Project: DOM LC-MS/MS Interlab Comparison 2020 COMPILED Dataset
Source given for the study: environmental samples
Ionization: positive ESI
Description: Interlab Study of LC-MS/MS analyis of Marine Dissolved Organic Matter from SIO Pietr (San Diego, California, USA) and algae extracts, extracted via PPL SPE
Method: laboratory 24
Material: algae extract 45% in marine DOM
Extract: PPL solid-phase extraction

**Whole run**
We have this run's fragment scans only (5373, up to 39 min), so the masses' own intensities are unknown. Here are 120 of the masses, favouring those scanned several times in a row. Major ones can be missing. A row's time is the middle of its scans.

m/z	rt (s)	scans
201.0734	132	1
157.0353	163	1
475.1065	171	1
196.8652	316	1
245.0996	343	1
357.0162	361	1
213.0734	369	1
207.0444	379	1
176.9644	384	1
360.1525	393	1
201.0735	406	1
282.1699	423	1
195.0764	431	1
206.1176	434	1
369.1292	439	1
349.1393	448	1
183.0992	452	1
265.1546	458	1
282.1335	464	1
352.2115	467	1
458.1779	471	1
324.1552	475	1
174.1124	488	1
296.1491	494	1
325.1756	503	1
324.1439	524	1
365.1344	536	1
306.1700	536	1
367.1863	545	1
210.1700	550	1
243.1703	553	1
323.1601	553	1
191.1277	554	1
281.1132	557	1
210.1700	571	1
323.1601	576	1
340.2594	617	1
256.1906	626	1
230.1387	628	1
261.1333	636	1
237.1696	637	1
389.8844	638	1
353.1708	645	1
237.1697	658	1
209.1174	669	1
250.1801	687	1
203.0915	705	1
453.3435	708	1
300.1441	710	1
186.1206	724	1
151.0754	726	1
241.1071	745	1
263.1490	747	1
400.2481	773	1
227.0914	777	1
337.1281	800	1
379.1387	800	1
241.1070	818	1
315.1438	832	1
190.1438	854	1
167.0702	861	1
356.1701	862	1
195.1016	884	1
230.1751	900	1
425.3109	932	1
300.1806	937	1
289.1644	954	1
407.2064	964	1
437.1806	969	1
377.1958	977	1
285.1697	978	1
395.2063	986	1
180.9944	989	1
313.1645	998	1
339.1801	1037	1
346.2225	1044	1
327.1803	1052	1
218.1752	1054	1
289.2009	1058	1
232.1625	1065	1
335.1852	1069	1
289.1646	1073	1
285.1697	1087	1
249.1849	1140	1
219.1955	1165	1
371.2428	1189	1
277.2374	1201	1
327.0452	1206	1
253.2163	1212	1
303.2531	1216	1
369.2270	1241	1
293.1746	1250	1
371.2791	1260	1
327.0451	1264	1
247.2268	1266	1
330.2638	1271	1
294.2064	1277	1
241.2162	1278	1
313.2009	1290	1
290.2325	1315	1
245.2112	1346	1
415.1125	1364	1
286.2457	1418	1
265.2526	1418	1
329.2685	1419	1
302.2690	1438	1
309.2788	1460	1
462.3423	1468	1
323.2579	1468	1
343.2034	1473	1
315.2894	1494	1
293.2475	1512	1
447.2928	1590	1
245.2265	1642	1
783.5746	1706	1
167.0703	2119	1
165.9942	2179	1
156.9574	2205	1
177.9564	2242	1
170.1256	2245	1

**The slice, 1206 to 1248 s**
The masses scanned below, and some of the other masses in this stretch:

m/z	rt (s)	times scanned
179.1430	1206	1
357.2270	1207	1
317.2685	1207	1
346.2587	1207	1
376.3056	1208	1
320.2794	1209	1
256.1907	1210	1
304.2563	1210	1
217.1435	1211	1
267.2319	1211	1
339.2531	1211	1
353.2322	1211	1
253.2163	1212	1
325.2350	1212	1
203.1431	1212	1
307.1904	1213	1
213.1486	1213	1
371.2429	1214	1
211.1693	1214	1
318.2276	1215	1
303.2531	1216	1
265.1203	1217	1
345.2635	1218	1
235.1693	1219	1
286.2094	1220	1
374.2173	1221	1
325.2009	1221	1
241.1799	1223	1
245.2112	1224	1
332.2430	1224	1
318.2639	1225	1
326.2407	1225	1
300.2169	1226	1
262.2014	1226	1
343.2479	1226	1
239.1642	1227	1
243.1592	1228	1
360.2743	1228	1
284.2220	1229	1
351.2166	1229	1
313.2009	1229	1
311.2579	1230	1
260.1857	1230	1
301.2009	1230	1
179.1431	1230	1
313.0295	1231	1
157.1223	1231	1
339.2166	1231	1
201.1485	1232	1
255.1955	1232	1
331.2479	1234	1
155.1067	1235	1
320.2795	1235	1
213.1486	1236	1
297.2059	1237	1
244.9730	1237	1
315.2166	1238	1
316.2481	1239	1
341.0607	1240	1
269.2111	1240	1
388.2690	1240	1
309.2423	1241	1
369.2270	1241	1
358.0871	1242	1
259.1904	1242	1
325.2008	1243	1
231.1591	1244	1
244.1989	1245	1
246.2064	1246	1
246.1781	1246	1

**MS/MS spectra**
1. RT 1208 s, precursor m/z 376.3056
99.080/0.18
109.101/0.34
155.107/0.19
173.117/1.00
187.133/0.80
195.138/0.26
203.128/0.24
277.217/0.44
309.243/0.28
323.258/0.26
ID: Ion C20H42NO5+, likely [M+NH4]+ of C20H38O5; structure open. Confidence 0.96.
Peak assignments: 99.080: C6H11O+; 109.101: C8H13+; 155.107: C9H15O2+; 173.117: C9H17O3+; 187.133: C10H19O3+ loss of C10H23NO2; 195.138: C12H19O2+; 203.128: C10H19O4+ loss of C10H23NO; 277.217: C18H29O2+; 309.243: C19H33O3+; 323.258: C20H35O3+ loss of 2 H2O + NH3

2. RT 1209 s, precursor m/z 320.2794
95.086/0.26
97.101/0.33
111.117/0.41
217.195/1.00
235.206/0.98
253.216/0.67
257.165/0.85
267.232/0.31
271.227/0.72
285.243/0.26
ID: Ion C17H38NO4+, likely [M+NH4]+ of C17H34O4; structure open. Confidence 0.97.
Peak assignments: 95.086: C7H11+; 97.101: C7H13+; 111.117: C8H15+; 217.195: C16H25+; 235.206: C16H27O+; 253.216: C16H29O2+; 267.232: C17H31O2+ loss of 2 H2O + NH3; 271.227: C16H31O3+; 285.243: C17H33O3+ loss of H2O + NH3

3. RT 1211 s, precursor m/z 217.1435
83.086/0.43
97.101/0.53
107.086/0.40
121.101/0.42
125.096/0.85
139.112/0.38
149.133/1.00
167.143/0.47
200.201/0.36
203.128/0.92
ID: Ion C11H21O4+, likely [M+H]+ of C11H20O4; structure open. Confidence 0.91.
Peak assignments: 83.086: C6H11+ loss of C5H10O4; 97.101: C7H13+ loss of C4H8O4; 107.086: C8H11+; 121.101: C9H13+; 125.096: C8H13O+ loss of C3H8O3; 139.112: C9H15O+ loss of C2H6O3; 203.128: C10H19O4+ loss of CH2

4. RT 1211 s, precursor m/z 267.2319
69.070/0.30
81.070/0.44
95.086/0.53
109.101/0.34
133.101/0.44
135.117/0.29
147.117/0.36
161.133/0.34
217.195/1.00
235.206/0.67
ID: Composition C17H31O2+; not identified further. Confidence 1.00.
Peak assignments: 69.070: C5H9+ loss of C12H22O2; 81.070: C6H9+ loss of C11H22O2; 95.086: C7H11+ loss of C10H20O2; 109.101: C8H13+ loss of C9H18O2; 133.101: C10H13+; 135.117: C10H15+ loss of C7H16O2; 217.195: C16H25+; 235.206: C16H27O+ loss of CH4O

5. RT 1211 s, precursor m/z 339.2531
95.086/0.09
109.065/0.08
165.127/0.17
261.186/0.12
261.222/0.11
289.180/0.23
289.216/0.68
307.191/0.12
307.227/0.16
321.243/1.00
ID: Ion C20H35O4+, likely [M+H]+ of C20H34O4; structure open. Confidence 0.94.
Peak assignments: 95.086: C7H11+; 109.065: C7H9O+; 165.127: C11H17O+ loss of C9H18O3; 261.186: C17H25O2+; 261.222: C18H29O+ loss of C2H6O3; 289.216: C19H29O2+; 307.227: C19H31O3+ loss of CH4O; 321.243: C20H33O3+ loss of H2O

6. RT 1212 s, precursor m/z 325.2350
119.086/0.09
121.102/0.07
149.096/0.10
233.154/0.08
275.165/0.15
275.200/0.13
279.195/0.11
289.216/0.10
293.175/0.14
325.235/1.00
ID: Composition C17H34NaO4+; not identified further. This ion alone may not settle the call.

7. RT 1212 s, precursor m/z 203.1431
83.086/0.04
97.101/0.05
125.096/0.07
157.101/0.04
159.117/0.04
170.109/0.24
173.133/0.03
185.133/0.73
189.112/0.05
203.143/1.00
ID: Composition C14H19O+; not identified further. Confidence 1.00.
Peak assignments: 83.086: C6H11+ loss of C8H8O; 97.101: C7H13+ loss of C7H6O; 125.096: C8H13O+ loss of C6H6; 157.101: C12H13+ loss of C2H6O; 159.117: C12H15+ loss of C2H4O; 170.109: C13H14+•; 173.133: C13H17+ loss of CH2O; 185.133: C14H17+ loss of H2O; 203.143: C14H19O+ precursor

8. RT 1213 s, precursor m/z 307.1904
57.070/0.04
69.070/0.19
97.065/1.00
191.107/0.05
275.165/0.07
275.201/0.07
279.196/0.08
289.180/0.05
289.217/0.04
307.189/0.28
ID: Composition C18H27O4+; not identified further. Confidence 0.99.
Peak assignments: 69.070: C5H9+; 97.065: C6H9O+; 191.107: C12H15O2+ loss of C6H12O2; 275.165: C17H23O3+ loss of CH4O; 279.196: C17H27O3+ loss of CO; 289.180: C18H25O3+ loss of H2O; 307.189: C18H27O4+ precursor

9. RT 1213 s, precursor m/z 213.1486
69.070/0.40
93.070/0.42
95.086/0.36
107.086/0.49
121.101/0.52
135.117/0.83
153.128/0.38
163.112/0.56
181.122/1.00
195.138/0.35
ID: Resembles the [M+H]+ spectrum of Methyl jasmonate (CCC=CCC1C(=O)CCC1CC(=O)OC, m/z 225.1485); the precursor differs by -C. 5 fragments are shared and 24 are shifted. Ion C12H21O3+, neutral C12H20O3. The link is tentative.
Peak assignments: 69.070: C5H9+ loss of C7H12O3; 93.070: C7H9+ loss of C5H12O3; 95.086: C7H11+ loss of C5H10O3; 107.086: C8H11+ loss of C4H10O3; 121.101: C9H13+ loss of C3H8O3; 135.117: C10H15+ loss of C2H6O3; 153.128: C10H17O+ loss of C2H4O2; 163.112: C11H15O+; 181.122: C11H17O2+ loss of CH4O; 195.138: C12H19O2+ loss of H2O

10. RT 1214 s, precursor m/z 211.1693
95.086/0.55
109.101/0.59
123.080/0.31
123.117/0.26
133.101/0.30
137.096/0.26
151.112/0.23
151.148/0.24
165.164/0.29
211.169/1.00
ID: Composition C13H23O2+; not identified further. Confidence 1.00.
Peak assignments: 95.086: C7H11+ loss of C6H12O2; 109.101: C8H13+ loss of C5H10O2; 123.080: C8H11O+ loss of C5H12O; 123.117: C9H15+ loss of C4H8O2; 133.101: C10H13+; 137.096: C9H13O+ loss of C4H10O; 151.112: C10H15O+ loss of C3H8O; 151.148: C11H19+ loss of C2H4O2; 165.164: C12H21+ loss of CH2O2; 211.169: C13H23O2+ precursor

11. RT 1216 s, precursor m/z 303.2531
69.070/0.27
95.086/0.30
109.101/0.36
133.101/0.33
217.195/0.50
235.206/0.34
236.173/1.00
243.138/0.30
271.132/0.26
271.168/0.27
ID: Ion C17H35O4+, likely [M+H]+ of C17H34O4; structure open. Confidence 1.00. Likely class: Fatty Acyls.
Peak assignments: 69.070: C5H9+; 95.086: C7H11+; 109.101: C8H13+; 133.101: C10H13+; 217.195: C16H25+; 235.206: C16H27O+

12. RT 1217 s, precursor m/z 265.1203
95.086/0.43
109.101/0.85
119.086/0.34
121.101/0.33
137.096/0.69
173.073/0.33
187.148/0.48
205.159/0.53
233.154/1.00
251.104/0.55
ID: Composition C13H22KO3+; not identified further. This ion alone may not settle the call. Confidence 0.94.
Peak assignments: 95.086: C7H11+ loss of C6H11KO3; 109.101: C8H13+ loss of C5H9KO3; 119.086: C9H11+; 121.101: C9H13+ loss of C4H9KO3; 137.096: C9H13O+ loss of C4H9KO2; 173.073: C10H14K+ loss of C3H8O3; 251.104: C12H20KO3+ loss of CH2

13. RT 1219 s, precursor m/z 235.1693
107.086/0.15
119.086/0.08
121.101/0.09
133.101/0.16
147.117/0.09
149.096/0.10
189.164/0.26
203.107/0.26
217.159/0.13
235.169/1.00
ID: Composition C15H23O2+; not identified further. Confidence 1.00.
Peak assignments: 107.086: C8H11+ loss of C7H12O2; 119.086: C9H11+ loss of C6H12O2; 121.101: C9H13+ loss of C6H10O2; 133.101: C10H13+ loss of C5H10O2; 147.117: C11H15+ loss of C4H8O2; 149.096: C10H13O+ loss of C5H10O; 189.164: C14H21+ loss of CH2O2; 217.159: C15H21O+ loss of H2O; 235.169: C15H23O2+ precursor

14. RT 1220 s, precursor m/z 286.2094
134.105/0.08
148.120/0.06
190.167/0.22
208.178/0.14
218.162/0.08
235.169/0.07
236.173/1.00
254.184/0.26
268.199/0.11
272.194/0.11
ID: Losses from the precursor: H2O to 268.199, CH4O to 254.184.

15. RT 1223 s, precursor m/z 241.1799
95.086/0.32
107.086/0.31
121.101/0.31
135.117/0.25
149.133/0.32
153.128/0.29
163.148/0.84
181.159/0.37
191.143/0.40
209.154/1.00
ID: Ion C14H25O3+, likely [M+H]+ of C14H24O3; structure open. Confidence 0.71.
Peak assignments: 95.086: C7H11+ loss of C7H14O3; 107.086: C8H11+ loss of C6H14O3; 121.101: C9H13+ loss of C5H12O3; 135.117: C10H15+ loss of C4H10O3; 149.133: C11H17+ loss of C3H8O3; 153.128: C10H17O+ loss of C4H8O2; 163.148: C12H19+ loss of C2H6O3; 181.159: C12H21O+ loss of C2H4O2; 191.143: C13H19O+; 209.154: C13H21O2+ loss of CH4O

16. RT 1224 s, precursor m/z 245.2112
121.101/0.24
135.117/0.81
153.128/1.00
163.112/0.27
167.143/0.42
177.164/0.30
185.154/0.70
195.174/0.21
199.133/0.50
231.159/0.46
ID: Ion C14H29O3+, likely [M+H]+ of C14H28O3; structure open. Some main peaks are unassigned, so the spectrum may be mixed.

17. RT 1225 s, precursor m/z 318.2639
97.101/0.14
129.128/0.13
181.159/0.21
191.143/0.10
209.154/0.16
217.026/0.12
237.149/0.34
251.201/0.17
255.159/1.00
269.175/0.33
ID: Best ion formula, uncertain: C17H36NO4+. This ion alone may not settle the call. Some main peaks are unassigned, so the spectrum may be mixed.

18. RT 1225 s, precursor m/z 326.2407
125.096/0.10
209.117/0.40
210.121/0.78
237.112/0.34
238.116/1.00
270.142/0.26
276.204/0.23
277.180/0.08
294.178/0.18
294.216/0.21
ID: Losses from the precursor: CH4O to 294.216. Low-mass fragments fit 125.096 C8H13O+.

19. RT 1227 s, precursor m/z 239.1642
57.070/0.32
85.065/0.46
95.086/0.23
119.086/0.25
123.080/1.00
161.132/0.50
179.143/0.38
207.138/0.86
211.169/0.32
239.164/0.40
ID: Composition C14H23O3+; not identified further. Confidence 1.00.
Peak assignments: 57.070: C4H9+ loss of C10H14O3; 85.065: C5H9O+ loss of C9H14O2; 95.086: C7H11+ loss of C7H12O3; 119.086: C9H11+ loss of C5H12O3; 123.080: C8H11O+ loss of C6H12O2; 161.132: C12H17+ loss of C2H6O3; 179.143: C12H19O+ loss of C2H4O2; 207.138: C13H19O2+ loss of CH4O; 211.169: C13H23O2+ loss of CO; 239.164: C14H23O3+ precursor

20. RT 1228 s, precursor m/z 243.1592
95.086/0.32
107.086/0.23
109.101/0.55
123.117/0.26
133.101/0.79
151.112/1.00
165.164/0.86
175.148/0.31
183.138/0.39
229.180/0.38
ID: Ion C13H23O4+, likely [M+H]+ of C13H22O4; structure open. Confidence 0.86.
Peak assignments: 95.086: C7H11+ loss of C6H12O4; 107.086: C8H11+ loss of C5H12O4; 109.101: C8H13+ loss of C5H10O4; 123.117: C9H15+ loss of C4H8O4; 133.101: C10H13+; 151.112: C10H15O+ loss of C3H8O3; 165.164: C12H21+ loss of CH2O4; 183.138: C11H19O2+ loss of C2H4O2

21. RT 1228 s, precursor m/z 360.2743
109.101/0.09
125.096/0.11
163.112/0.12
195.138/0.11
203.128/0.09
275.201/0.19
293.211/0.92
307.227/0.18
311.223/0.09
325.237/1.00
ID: Composition C19H38NO5+; not identified further. Confidence 1.00.
Peak assignments: 109.101: C8H13+; 125.096: C8H13O+; 163.112: C11H15O+; 195.138: C12H19O2+; 203.128: C10H19O4+ loss of C9H19NO; 275.201: C18H27O2+; 293.211: C18H29O3+; 307.227: C19H31O3+ loss of 2 H2O + NH3; 311.223: C18H31O4+; 325.237: C19H33O4+ loss of H2O + NH3

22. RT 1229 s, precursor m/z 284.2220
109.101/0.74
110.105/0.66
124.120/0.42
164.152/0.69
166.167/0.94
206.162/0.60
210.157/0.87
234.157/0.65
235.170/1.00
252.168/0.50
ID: Ion C16H30NO3+, likely [M+NH4]+ of C16H26O3; structure open. Some main peaks are unassigned, so the spectrum may be mixed.

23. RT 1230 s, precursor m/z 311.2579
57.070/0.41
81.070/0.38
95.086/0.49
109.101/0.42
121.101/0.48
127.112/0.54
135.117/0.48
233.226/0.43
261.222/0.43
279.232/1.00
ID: A weak lead: FA 18:2;O methyl ester, C19H34O3, [M+H]+. Confidence 0.54.
Peak assignments: 57.070: C4H9+; 81.070: C6H9+; 95.086: C7H11+; 109.101: C8H13+; 121.101: C9H13+ loss of C10H22O3; 127.112: C8H15O+ loss of C11H20O2; 135.117: C10H15+ loss of C9H20O3; 233.226: C17H29+ loss of C2H6O3; 261.222: C18H29O+; 279.232: C18H31O2+ loss of CH4O

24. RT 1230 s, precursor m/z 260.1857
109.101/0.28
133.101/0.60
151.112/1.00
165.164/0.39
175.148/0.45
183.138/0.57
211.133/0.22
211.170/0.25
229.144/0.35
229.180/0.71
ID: Composition C13H26NO4+; not identified further. Confidence 1.00.
Peak assignments: 109.101: C8H13+ loss of C5H13NO4; 133.101: C10H13+; 151.112: C10H15O+; 165.164: C12H21+ loss of CH5NO4; 183.138: C11H19O2+ loss of C2H7NO2; 211.133: C12H19O3+; 229.144: C12H21O4+ loss of CH5N

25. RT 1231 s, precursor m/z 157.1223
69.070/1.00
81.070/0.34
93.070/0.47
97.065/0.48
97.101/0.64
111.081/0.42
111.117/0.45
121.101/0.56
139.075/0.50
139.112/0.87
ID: Ion C9H17O2+, likely [M+H]+ of C9H16O2; structure open. Confidence 0.92.
Peak assignments: 69.070: C5H9+ loss of C4H8O2; 81.070: C6H9+ loss of C3H8O2; 93.070: C7H9+; 97.065: C6H9O+ loss of C3H8O; 97.101: C7H13+ loss of C2H4O2; 111.081: C7H11O+ loss of C2H6O; 111.117: C8H15+ loss of CH2O2; 121.101: C9H13+ loss of 2 H2O; 139.112: C9H15O+ loss of H2O
Possible structures for C9H16O2 [M+H]+ (probability): Delta-nonalactone, CCCCC1CCCC(=O)O1 (0.10); Allyl hexanoate, C=CCOC(=O)CCCCC (0.08); Hept-trans-2-en-1-yl acetate, CCCCC=CCOC(C)=O (0.06); 8-ethyloxocan-2-one, CCC1CCCCCC(=O)O1 (0.06); -Nonanolactone, CCCCCC1CCC(=O)O1 (0.05); none of these (0.65)

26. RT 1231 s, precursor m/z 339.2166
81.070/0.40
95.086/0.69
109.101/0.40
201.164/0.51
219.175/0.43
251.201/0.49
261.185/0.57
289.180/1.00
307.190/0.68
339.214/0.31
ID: Composition C19H31O5+; not identified further. Confidence 1.00.
Peak assignments: 81.070: C6H9+; 95.086: C7H11+; 109.101: C8H13+; 201.164: C15H21+ loss of C4H10O5; 219.175: C15H23O+ loss of C4H8O4; 251.201: C16H27O2+ loss of C3H4O3; 261.185: C17H25O2+ loss of C2H6O3; 289.180: C18H25O3+; 307.190: C18H27O4+ loss of CH4O; 339.214: C19H31O5+ precursor

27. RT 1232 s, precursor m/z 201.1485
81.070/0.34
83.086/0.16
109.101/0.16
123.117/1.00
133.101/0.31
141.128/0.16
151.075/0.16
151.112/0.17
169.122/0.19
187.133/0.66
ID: Ion C11H21O3+, likely [M+H]+ of C11H20O3; structure open. Confidence 0.95.
Peak assignments: 81.070: C6H9+ loss of C5H12O3; 83.086: C6H11+ loss of C5H10O3; 109.101: C8H13+ loss of C3H8O3; 123.117: C9H15+ loss of C2H6O3; 133.101: C10H13+; 141.128: C9H17O+ loss of C2H4O2; 151.112: C10H15O+; 169.122: C10H17O2+ loss of CH4O; 187.133: C10H19O3+ loss of CH2
Possible structures for C11H20O3 [M+H]+ (probability): Methyl 9-oxodecanoate, COC(=O)CCCCCCCC(C)=O (0.24); methyl (2S,4S,6R)-2,4,6-trimethyl-7-oxoheptanoate, COC(=O)C(C)CC(C)CC(C)C=O (0.05); none of these (0.71)

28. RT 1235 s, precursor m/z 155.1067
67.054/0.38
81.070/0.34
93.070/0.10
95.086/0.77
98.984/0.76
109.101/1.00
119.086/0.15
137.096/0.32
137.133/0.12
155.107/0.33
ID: Ion C9H15O2+, likely [M+H]+ of C9H14O2; structure open. Confidence 0.83.
Peak assignments: 67.054: C5H7+ loss of C4H8O2; 81.070: C6H9+ loss of C3H6O2; 93.070: C7H9+ loss of C2H6O2; 95.086: C7H11+ loss of C2H4O2; 109.101: C8H13+ loss of CH2O2; 119.086: C9H11+ loss of 2 H2O; 137.096: C9H13O+ loss of H2O; 155.107: C9H15O2+ precursor

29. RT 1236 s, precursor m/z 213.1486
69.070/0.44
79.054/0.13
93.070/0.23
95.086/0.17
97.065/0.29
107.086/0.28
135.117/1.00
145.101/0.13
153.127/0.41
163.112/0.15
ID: Composition C12H21O3+; not identified further. Confidence 1.00.
Peak assignments: 69.070: C5H9+ loss of C7H12O3; 79.054: C6H7+ loss of C6H14O3; 93.070: C7H9+ loss of C5H12O3; 95.086: C7H11+ loss of C5H10O3; 97.065: C6H9O+ loss of C6H12O2; 107.086: C8H11+ loss of C4H10O3; 135.117: C10H15+ loss of C2H6O3; 145.101: C11H13+; 153.127: C10H17O+ loss of C2H4O2; 163.112: C11H15O+

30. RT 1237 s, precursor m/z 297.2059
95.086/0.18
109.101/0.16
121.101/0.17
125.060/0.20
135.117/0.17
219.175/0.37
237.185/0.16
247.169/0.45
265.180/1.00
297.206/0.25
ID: Composition C17H29O4+; not identified further. Confidence 0.90.
Peak assignments: 95.086: C7H11+; 109.101: C8H13+ loss of C9H16O4; 121.101: C9H13+ loss of C8H16O4; 125.060: C7H9O2+ loss of C10H20O2; 135.117: C10H15+ loss of C7H14O4; 219.175: C15H23O+ loss of C2H6O3; 237.185: C15H25O2+ loss of C2H4O2; 247.169: C16H23O2+; 265.180: C16H25O3+ loss of CH4O; 297.206: C17H29O4+ precursor

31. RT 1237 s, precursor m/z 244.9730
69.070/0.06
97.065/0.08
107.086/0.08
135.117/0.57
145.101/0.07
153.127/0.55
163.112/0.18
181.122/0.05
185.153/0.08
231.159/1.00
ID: No annotation.

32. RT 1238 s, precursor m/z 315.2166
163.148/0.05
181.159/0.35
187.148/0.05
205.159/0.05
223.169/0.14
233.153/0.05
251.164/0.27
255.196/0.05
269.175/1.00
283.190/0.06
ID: Ion C17H31O5+, likely [M+H]+ of C17H30O5; structure open. Confidence 0.93.
Peak assignments: 163.148: C12H19+ loss of C5H12O5; 181.159: C12H21O+ loss of C5H10O4; 187.148: C14H19+; 205.159: C14H21O+; 223.169: C14H23O2+ loss of C3H8O3; 233.153: C15H21O2+; 251.164: C15H23O3+; 255.196: C15H27O3+ loss of C2H4O2; 269.175: C15H25O4+ loss of C2H6O; 283.190: C16H27O4+ loss of CH4O

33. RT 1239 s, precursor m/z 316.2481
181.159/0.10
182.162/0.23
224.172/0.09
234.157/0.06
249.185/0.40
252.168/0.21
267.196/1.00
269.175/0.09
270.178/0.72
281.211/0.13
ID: Ion C17H34NO4+, likely [M+NH4]+ of C17H30O4; structure open. Confidence 0.98.
Peak assignments: 181.159: C12H21O+ loss of C5H13NO3; 249.185: C16H25O2+; 267.196: C16H27O3+; 281.211: C17H29O3+ loss of H2O + NH3

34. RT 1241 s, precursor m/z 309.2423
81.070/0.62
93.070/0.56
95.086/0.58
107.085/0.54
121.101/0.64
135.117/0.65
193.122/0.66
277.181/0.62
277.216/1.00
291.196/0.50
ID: Composition C19H33O3+; not identified further. Confidence 1.00.
Peak assignments: 81.070: C6H9+; 93.070: C7H9+; 95.086: C7H11+; 107.085: C8H11+; 121.101: C9H13+ loss of C10H20O3; 135.117: C10H15+ loss of C9H18O3; 193.122: C12H17O2+ loss of C7H16O; 277.216: C18H29O2+ loss of CH4O

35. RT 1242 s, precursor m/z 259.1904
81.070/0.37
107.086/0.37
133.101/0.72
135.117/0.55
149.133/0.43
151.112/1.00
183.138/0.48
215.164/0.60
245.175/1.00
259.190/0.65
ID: Composition C14H27O4+; not identified further. Confidence 0.93.
Peak assignments: 81.070: C6H9+ loss of C8H18O4; 107.086: C8H11+; 133.101: C10H13+; 135.117: C10H15+; 149.133: C11H17+; 183.138: C11H19O2+ loss of C3H8O2; 215.164: C12H23O3+ loss of C2H4O; 245.175: C13H25O4+ loss of CH2; 259.190: C14H27O4+ precursor

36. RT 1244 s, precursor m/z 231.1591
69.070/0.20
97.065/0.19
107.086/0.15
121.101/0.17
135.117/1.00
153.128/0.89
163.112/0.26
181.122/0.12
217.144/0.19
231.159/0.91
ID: Tentatively 11-methoxy-11-oxoundecanoic acid, COC(=O)CCCCCCCCCC(=O)O or a related isomer (C12H22O4, [M+H]+). Confidence 0.51.
Peak assignments: 69.070: C5H9+ loss of C7H14O4; 97.065: C6H9O+ loss of C6H14O3; 107.086: C8H11+; 121.101: C9H13+; 135.117: C10H15+; 153.128: C10H17O+ loss of C2H6O3; 163.112: C11H15O+; 181.122: C11H17O2+; 217.144: C11H21O4+ loss of CH2; 231.159: C12H23O4+ precursor
Possible structures for C12H22O4 [M+H]+ (probability): 11-methoxy-11-oxoundecanoic acid, COC(=O)CCCCCCCCCC(=O)O (0.15); Dodecanedioic acid, O=C(O)CCCCCCCCCCC(=O)O (0.13); none of these (0.72)

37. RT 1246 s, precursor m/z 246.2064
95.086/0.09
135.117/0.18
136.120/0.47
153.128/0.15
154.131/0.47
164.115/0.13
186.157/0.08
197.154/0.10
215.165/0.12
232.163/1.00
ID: Ion C13H28NO3+, likely [M+NH4]+ of C13H24O3; structure open. Some main peaks are unassigned, so the spectrum may be mixed.

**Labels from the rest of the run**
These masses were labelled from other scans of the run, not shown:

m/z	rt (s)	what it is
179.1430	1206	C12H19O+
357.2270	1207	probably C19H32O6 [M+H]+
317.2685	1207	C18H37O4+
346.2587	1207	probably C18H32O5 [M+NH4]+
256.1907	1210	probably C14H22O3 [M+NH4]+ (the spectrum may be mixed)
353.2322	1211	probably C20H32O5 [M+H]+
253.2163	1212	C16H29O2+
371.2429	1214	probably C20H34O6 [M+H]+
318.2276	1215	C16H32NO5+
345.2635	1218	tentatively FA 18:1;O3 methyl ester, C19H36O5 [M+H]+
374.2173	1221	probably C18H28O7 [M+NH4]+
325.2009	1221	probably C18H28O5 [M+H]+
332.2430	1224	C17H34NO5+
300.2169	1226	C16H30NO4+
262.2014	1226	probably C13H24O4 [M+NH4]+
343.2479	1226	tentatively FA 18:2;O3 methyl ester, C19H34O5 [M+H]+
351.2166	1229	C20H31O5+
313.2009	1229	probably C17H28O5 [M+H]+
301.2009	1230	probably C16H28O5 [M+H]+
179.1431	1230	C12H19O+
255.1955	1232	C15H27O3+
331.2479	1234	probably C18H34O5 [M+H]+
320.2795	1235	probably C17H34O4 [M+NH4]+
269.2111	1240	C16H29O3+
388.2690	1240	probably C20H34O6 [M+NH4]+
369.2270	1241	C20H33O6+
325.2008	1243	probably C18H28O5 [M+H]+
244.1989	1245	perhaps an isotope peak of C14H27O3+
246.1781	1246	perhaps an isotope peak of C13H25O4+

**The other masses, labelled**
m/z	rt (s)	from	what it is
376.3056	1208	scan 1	probably C20H38O5 [M+NH4]+
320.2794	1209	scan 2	probably C17H34O4 [M+NH4]+
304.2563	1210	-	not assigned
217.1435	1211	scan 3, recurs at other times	probably C11H20O4 [M+H]+ (perhaps background, or a peak's tail)
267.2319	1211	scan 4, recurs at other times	C17H31O2+ (perhaps background, or a peak's tail)
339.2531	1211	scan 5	probably C20H34O4 [M+H]+
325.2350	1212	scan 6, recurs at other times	probably C17H34NaO4+ (perhaps background, or a peak's tail)
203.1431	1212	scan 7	C14H19O+
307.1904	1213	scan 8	C18H27O4+
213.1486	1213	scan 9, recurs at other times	probably C12H20O3 [M+H]+ (perhaps background, or a peak's tail)
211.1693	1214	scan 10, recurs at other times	C13H23O2+ (perhaps background, or a peak's tail)
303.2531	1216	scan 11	probably C17H34O4 [M+H]+
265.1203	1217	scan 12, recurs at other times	probably C13H22KO3+ (perhaps background, or a peak's tail)
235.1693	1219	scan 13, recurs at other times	C15H23O2+ (perhaps background, or a peak's tail)
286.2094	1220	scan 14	not assigned
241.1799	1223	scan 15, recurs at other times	probably C14H24O3 [M+H]+ (perhaps background, or a peak's tail)
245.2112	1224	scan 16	probably C14H28O3 [M+H]+ (the spectrum may be mixed)
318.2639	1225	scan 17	tentatively C17H36NO4+ (the spectrum may be mixed)
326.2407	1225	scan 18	not assigned
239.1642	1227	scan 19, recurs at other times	C14H23O3+ (perhaps background, or a peak's tail)
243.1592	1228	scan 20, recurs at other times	probably C13H22O4 [M+H]+ (perhaps background, or a peak's tail)
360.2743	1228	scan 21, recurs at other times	C19H38NO5+ (perhaps background, or a peak's tail)
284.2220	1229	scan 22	probably C16H26O3 [M+NH4]+ (the spectrum may be mixed)
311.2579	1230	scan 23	tentatively FA 18:2;O methyl ester, C19H34O3 [M+H]+
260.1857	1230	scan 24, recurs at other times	C13H26NO4+ (perhaps background, or a peak's tail)
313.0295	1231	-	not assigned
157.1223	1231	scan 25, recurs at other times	probably C9H16O2 [M+H]+ (perhaps background, or a peak's tail)
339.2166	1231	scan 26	C19H31O5+
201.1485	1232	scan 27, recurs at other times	probably C11H20O3 [M+H]+ (perhaps background, or a peak's tail)
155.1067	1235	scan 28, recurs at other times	probably C9H14O2 [M+H]+ (perhaps background, or a peak's tail)
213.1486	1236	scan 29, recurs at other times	C12H21O3+ (perhaps background, or a peak's tail)
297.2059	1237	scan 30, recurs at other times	C17H29O4+ (perhaps background, or a peak's tail)
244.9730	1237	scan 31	not assigned
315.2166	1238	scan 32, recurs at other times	probably C17H30O5 [M+H]+ (perhaps background, or a peak's tail)
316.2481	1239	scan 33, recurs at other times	probably C17H30O4 [M+NH4]+ (perhaps background, or a peak's tail)
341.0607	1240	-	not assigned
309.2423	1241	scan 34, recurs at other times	C19H33O3+ (perhaps background, or a peak's tail)
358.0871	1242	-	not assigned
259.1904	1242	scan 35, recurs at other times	C14H27O4+ (perhaps background, or a peak's tail)
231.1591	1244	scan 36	tentatively 11-methoxy-11-oxoundecanoic acid or an isomer, C12H22O4 [M+H]+
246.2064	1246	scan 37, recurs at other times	probably C13H24O3 [M+NH4]+ (the spectrum may be mixed) (perhaps background, or a peak's tail)